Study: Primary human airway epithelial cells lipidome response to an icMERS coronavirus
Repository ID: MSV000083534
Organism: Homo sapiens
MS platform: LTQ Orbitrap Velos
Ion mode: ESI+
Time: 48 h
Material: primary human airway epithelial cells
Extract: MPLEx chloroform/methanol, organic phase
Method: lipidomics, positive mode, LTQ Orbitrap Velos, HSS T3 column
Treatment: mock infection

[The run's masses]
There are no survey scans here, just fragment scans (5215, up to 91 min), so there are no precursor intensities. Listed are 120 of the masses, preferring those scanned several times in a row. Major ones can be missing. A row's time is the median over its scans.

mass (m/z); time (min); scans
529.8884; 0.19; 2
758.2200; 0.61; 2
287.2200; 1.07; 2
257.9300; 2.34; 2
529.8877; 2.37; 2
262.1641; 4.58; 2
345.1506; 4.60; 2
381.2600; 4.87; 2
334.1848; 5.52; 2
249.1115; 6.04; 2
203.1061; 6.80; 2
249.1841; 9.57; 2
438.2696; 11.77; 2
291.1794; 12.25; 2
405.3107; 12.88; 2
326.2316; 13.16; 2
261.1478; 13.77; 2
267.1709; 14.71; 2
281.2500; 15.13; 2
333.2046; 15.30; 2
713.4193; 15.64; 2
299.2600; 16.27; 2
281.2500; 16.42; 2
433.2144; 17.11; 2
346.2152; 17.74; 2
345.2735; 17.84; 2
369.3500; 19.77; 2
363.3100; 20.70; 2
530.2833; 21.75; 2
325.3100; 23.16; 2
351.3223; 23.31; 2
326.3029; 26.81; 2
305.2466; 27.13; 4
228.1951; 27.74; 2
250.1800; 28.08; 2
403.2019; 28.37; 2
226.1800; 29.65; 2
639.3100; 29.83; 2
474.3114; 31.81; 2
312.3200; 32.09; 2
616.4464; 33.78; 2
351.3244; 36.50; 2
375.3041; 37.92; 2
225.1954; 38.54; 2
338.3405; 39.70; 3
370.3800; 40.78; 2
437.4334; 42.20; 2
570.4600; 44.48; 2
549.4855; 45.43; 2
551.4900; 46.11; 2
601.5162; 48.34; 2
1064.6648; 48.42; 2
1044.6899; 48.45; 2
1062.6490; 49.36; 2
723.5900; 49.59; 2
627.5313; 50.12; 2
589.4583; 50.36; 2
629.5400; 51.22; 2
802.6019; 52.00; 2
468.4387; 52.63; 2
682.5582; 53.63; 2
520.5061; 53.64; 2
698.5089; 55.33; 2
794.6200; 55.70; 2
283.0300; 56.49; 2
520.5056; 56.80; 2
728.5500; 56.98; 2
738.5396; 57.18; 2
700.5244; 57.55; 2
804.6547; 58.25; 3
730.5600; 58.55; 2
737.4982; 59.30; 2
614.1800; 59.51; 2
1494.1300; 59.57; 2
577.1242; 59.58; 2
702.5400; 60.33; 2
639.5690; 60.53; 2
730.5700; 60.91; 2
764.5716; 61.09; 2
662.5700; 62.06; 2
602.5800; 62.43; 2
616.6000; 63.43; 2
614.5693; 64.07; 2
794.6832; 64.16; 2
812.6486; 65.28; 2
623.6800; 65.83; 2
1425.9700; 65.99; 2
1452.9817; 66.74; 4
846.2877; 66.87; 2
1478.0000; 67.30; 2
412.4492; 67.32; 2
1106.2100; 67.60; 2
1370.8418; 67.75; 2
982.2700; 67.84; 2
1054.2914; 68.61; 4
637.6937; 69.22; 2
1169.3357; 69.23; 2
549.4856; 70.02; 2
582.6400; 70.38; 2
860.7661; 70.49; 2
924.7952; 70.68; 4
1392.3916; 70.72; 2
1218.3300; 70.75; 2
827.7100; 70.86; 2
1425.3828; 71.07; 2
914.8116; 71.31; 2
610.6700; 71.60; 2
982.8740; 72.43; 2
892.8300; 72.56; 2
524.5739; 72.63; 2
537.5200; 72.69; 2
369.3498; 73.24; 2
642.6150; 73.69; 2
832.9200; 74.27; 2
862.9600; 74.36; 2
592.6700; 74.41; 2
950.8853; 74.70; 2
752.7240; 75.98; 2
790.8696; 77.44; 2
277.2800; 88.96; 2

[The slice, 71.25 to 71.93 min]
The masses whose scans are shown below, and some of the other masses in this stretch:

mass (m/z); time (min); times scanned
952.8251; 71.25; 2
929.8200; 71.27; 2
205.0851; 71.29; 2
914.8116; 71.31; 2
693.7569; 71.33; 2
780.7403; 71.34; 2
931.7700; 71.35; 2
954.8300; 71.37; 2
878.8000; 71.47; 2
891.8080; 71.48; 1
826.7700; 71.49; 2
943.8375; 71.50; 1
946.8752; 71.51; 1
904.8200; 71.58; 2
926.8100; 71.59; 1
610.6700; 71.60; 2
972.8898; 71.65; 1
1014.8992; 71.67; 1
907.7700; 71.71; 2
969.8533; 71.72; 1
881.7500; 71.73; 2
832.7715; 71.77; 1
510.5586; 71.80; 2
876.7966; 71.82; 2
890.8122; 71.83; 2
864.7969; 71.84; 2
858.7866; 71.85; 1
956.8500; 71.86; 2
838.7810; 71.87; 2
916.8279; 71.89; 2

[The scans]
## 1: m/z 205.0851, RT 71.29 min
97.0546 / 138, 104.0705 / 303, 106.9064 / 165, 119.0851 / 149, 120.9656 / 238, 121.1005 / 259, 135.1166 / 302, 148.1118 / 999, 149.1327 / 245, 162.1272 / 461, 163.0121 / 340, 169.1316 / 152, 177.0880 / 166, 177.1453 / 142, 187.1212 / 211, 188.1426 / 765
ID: Tentative composition C12H13O3+. This spectrum alone may not be enough to confirm it.

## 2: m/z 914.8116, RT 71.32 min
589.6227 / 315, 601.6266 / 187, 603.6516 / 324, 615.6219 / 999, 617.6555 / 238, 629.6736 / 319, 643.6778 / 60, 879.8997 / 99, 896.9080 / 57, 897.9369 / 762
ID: Tentative composition C58H108NO6+.

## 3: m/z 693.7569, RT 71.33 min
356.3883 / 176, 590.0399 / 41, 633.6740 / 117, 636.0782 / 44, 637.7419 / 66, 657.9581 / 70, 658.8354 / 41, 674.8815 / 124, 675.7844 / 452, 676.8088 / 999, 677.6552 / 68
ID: Likely inorganic or metal-containing ion. (p = 0.65)

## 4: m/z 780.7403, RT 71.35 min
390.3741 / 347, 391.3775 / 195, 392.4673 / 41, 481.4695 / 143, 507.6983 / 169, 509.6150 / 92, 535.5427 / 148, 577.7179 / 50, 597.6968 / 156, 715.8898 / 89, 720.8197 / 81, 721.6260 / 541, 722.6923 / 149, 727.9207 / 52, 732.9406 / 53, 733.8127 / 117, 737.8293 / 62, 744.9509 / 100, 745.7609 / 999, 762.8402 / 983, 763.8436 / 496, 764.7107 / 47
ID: Tentative composition C49H98NO5+.

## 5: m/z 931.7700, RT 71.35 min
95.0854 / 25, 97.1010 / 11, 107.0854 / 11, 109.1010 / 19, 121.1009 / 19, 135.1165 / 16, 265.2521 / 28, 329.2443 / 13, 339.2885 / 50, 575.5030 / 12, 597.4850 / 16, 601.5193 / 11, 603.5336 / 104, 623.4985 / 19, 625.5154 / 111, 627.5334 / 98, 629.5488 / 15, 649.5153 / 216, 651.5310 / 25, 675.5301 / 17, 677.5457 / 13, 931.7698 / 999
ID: Likely formula C59H104O6 ([M+Na]+, ion C59H104NaO6+). (p = 0.93).
Peaks:
- m/z 931.7698 C59H104NaO6+ precursor
- m/z 675.5301 C43H72NaO4+
- m/z 623.4985 C39H68NaO4+
- m/z 601.5193 C39H69O4+
- m/z 575.5030 C37H67O4+
- m/z 339.2885 C21H39O3+
- m/z 329.2443 C20H34NaO2+
- m/z 265.2521 C18H33O+
- m/z 135.1165 C10H15+
- m/z 121.1009 C9H13+
- m/z 109.1010 C8H13+
- m/z 107.0854 C8H11+
- m/z 97.1010 C7H13+
- m/z 95.0854 C7H11+

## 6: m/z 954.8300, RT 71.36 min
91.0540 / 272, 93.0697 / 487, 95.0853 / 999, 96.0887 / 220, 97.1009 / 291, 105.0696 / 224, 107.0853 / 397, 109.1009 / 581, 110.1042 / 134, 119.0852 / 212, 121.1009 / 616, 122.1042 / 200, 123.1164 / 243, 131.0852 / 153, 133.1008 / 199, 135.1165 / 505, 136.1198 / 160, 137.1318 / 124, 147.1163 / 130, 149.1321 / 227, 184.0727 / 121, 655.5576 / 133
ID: Tentative composition C61H110NO6+.

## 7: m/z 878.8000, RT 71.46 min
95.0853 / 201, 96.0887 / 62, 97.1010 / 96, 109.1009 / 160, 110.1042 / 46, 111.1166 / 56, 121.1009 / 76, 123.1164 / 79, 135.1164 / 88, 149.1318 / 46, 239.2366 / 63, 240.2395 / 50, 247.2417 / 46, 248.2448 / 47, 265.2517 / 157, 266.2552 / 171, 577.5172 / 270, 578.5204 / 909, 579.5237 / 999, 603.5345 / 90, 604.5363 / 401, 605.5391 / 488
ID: Fragments with one fitting formula: 135.1164 C10H15+, 123.1164 C9H15+, 121.1009 C9H13+, 111.1166 C8H15+, 109.1009 C8H13+, 97.1010 C7H13+, 95.0853 C7H11+. Formula: undetermined. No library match.

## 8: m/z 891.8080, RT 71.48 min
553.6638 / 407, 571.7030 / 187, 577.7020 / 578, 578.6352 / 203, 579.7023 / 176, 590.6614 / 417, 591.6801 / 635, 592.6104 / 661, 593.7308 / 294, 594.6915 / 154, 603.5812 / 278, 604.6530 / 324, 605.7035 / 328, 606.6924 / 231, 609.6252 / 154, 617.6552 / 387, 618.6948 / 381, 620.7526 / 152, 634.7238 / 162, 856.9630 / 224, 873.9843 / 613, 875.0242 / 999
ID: Tentative composition C55H107N2O6+. This ion alone may not settle the call.

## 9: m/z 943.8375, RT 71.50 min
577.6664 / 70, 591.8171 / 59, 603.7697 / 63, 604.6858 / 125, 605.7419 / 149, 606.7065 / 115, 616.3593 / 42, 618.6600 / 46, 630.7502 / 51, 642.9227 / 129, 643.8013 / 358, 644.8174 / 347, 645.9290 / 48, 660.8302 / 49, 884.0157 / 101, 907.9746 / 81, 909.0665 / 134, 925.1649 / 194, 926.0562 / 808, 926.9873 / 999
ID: Tentative composition C59H111N2O6+. This ion alone may not settle the call. Much of the strong signal is not assigned to this ion.

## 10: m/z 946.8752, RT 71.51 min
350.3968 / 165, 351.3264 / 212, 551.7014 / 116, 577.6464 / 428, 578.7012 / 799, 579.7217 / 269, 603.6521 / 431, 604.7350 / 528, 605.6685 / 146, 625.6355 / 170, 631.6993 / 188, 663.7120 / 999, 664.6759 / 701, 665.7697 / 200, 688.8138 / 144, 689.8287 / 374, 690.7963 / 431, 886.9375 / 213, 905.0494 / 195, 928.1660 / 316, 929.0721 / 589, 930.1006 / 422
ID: Tentative composition C60H116NO6+.

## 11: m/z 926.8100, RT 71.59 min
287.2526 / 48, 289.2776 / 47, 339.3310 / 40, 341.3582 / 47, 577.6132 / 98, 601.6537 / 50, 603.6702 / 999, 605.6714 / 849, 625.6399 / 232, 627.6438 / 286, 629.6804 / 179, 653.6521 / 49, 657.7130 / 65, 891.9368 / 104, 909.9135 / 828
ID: The ion is C59H108NO6+. This scan alone may not settle the call.

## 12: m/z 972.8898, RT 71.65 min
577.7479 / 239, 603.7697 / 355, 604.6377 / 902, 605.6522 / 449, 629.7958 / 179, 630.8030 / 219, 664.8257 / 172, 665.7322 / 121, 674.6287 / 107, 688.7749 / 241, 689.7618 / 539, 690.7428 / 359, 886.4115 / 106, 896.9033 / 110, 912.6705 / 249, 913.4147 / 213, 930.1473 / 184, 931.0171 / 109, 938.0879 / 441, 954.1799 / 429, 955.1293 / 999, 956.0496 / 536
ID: Tentative composition C62H118NO6+.

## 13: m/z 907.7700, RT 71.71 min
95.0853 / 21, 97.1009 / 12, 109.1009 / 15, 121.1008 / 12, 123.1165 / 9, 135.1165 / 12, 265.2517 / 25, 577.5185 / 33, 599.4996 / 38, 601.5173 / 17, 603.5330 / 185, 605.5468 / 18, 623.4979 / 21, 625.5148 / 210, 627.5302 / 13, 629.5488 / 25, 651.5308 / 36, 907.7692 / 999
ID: Tentative composition C57H104NaO6+.
Peaks:
- m/z 907.7692 C57H104NaO6+ precursor
- m/z 651.5308 C41H72NaO4+
- m/z 623.4979 C39H68NaO4+
- m/z 577.5185 C37H69O4+
- m/z 265.2517 C18H33O+
- m/z 135.1165 C10H15+
- m/z 123.1165 C9H15+
- m/z 121.1008 C9H13+
- m/z 109.1009 C8H13+
- m/z 97.1009 C7H13+
- m/z 95.0853 C7H11+

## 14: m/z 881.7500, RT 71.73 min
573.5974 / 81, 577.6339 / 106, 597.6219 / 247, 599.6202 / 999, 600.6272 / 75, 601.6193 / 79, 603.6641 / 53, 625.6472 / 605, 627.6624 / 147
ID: The ion is C55H102NaO6+. This scan alone may not settle the call.

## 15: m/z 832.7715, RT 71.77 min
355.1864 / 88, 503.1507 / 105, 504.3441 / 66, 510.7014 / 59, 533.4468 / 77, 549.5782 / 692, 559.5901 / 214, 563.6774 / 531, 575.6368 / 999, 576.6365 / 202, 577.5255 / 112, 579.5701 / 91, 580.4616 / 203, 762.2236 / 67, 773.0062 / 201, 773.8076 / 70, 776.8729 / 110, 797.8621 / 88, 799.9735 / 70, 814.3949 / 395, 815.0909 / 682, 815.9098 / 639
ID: Tentative composition C53H102NO5+.

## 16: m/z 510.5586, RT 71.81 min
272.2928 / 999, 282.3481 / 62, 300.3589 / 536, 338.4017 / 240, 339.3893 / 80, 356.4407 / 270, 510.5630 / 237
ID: The ion is C34H72NO+. This scan alone may not settle the call.

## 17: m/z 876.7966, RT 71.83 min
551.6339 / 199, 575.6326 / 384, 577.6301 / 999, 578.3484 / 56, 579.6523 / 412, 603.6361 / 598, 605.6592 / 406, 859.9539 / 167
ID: The ion is C55H106NO6+. This scan alone may not settle the call.

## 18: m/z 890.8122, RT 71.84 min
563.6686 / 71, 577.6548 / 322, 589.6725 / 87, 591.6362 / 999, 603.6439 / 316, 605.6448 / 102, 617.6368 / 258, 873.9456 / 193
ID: The ion is C56H108NO6+. This scan alone may not settle the call.

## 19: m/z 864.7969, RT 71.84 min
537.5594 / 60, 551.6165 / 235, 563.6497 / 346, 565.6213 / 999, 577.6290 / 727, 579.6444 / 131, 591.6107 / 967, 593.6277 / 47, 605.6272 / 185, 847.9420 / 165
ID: The ion is C54H106NO6+. This scan alone may not settle the call.

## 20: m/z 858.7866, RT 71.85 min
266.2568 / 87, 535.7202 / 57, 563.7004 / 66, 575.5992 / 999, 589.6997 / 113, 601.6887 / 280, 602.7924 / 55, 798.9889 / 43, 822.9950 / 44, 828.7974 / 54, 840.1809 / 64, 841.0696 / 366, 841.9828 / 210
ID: Tentative composition C55H104NO5+. This ion alone may not settle the call. (p = 0.88)

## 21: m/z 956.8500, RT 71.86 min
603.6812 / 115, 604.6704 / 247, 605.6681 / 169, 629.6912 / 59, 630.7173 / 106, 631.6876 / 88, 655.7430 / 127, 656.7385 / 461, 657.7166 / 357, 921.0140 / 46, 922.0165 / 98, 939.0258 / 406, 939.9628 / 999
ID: Tentative composition C61H112NO6+. What was isolated is the M+2 isotope of that ion.

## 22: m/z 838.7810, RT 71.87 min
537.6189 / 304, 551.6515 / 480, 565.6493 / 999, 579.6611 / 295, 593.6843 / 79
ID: The ion is C52H104NO6+. This scan alone may not settle the call.

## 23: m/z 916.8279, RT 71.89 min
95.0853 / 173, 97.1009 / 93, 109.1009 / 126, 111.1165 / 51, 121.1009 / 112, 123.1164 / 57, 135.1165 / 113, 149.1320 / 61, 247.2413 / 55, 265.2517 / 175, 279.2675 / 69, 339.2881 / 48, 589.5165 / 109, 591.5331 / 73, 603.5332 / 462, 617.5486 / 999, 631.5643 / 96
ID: Lipid: TG 55:3 (C58H106O6, [M+NH4]+).
Peaks:
- m/z 631.5643 C41H75O4+
- m/z 617.5486 C40H73O4+
- m/z 603.5332 C39H71O4+
- m/z 591.5331 C38H71O4+
- m/z 589.5165 C38H69O4+
- m/z 339.2881 C21H39O3+
- m/z 279.2675 C19H35O+
- m/z 265.2517 C18H33O+
- m/z 247.2413 C18H31+
- m/z 149.1320 C11H17+
- m/z 135.1165 C10H15+
- m/z 123.1164 C9H15+
- m/z 121.1009 C9H13+
- m/z 111.1165 C8H15+
- m/z 109.1009 C8H13+
- m/z 97.1009 C7H13+
- m/z 95.0853 C7H11+

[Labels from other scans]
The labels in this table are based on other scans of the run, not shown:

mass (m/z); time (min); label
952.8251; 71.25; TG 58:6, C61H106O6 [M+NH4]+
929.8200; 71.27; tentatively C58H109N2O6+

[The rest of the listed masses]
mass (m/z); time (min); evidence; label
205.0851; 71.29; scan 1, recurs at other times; tentatively C12H13O3+ (perhaps background, or a peak's tail)
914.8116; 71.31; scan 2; tentatively C58H108NO6+
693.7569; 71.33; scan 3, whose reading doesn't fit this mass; not assigned
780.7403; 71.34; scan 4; tentatively C49H98NO5+
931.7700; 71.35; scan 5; probably C59H104O6 [M+Na]+
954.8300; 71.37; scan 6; perhaps an isotope peak of C61H110NO6+
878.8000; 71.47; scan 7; not assigned
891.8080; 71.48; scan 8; tentatively C55H107N2O6+
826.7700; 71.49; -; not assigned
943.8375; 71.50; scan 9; tentatively C59H111N2O6+ (the spectrum may be mixed)
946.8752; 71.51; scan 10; tentatively C60H116NO6+
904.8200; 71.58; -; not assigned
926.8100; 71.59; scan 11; probably C59H108NO6+
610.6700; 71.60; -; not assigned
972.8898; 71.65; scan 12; tentatively C62H118NO6+
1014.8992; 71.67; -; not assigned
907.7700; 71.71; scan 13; tentatively C57H104NaO6+
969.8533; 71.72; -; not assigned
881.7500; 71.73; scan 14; probably C55H102NaO6+
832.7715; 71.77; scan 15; tentatively C53H102NO5+
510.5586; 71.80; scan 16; probably C34H72NO+
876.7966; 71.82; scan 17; probably C55H106NO6+
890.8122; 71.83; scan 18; probably C56H108NO6+
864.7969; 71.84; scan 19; probably C54H106NO6+
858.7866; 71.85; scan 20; tentatively C55H104NO5+
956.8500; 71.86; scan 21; perhaps an isotope peak of C61H112NO6+
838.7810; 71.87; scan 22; probably C52H104NO6+
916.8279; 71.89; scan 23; TG 55:3, C58H106O6 [M+NH4]+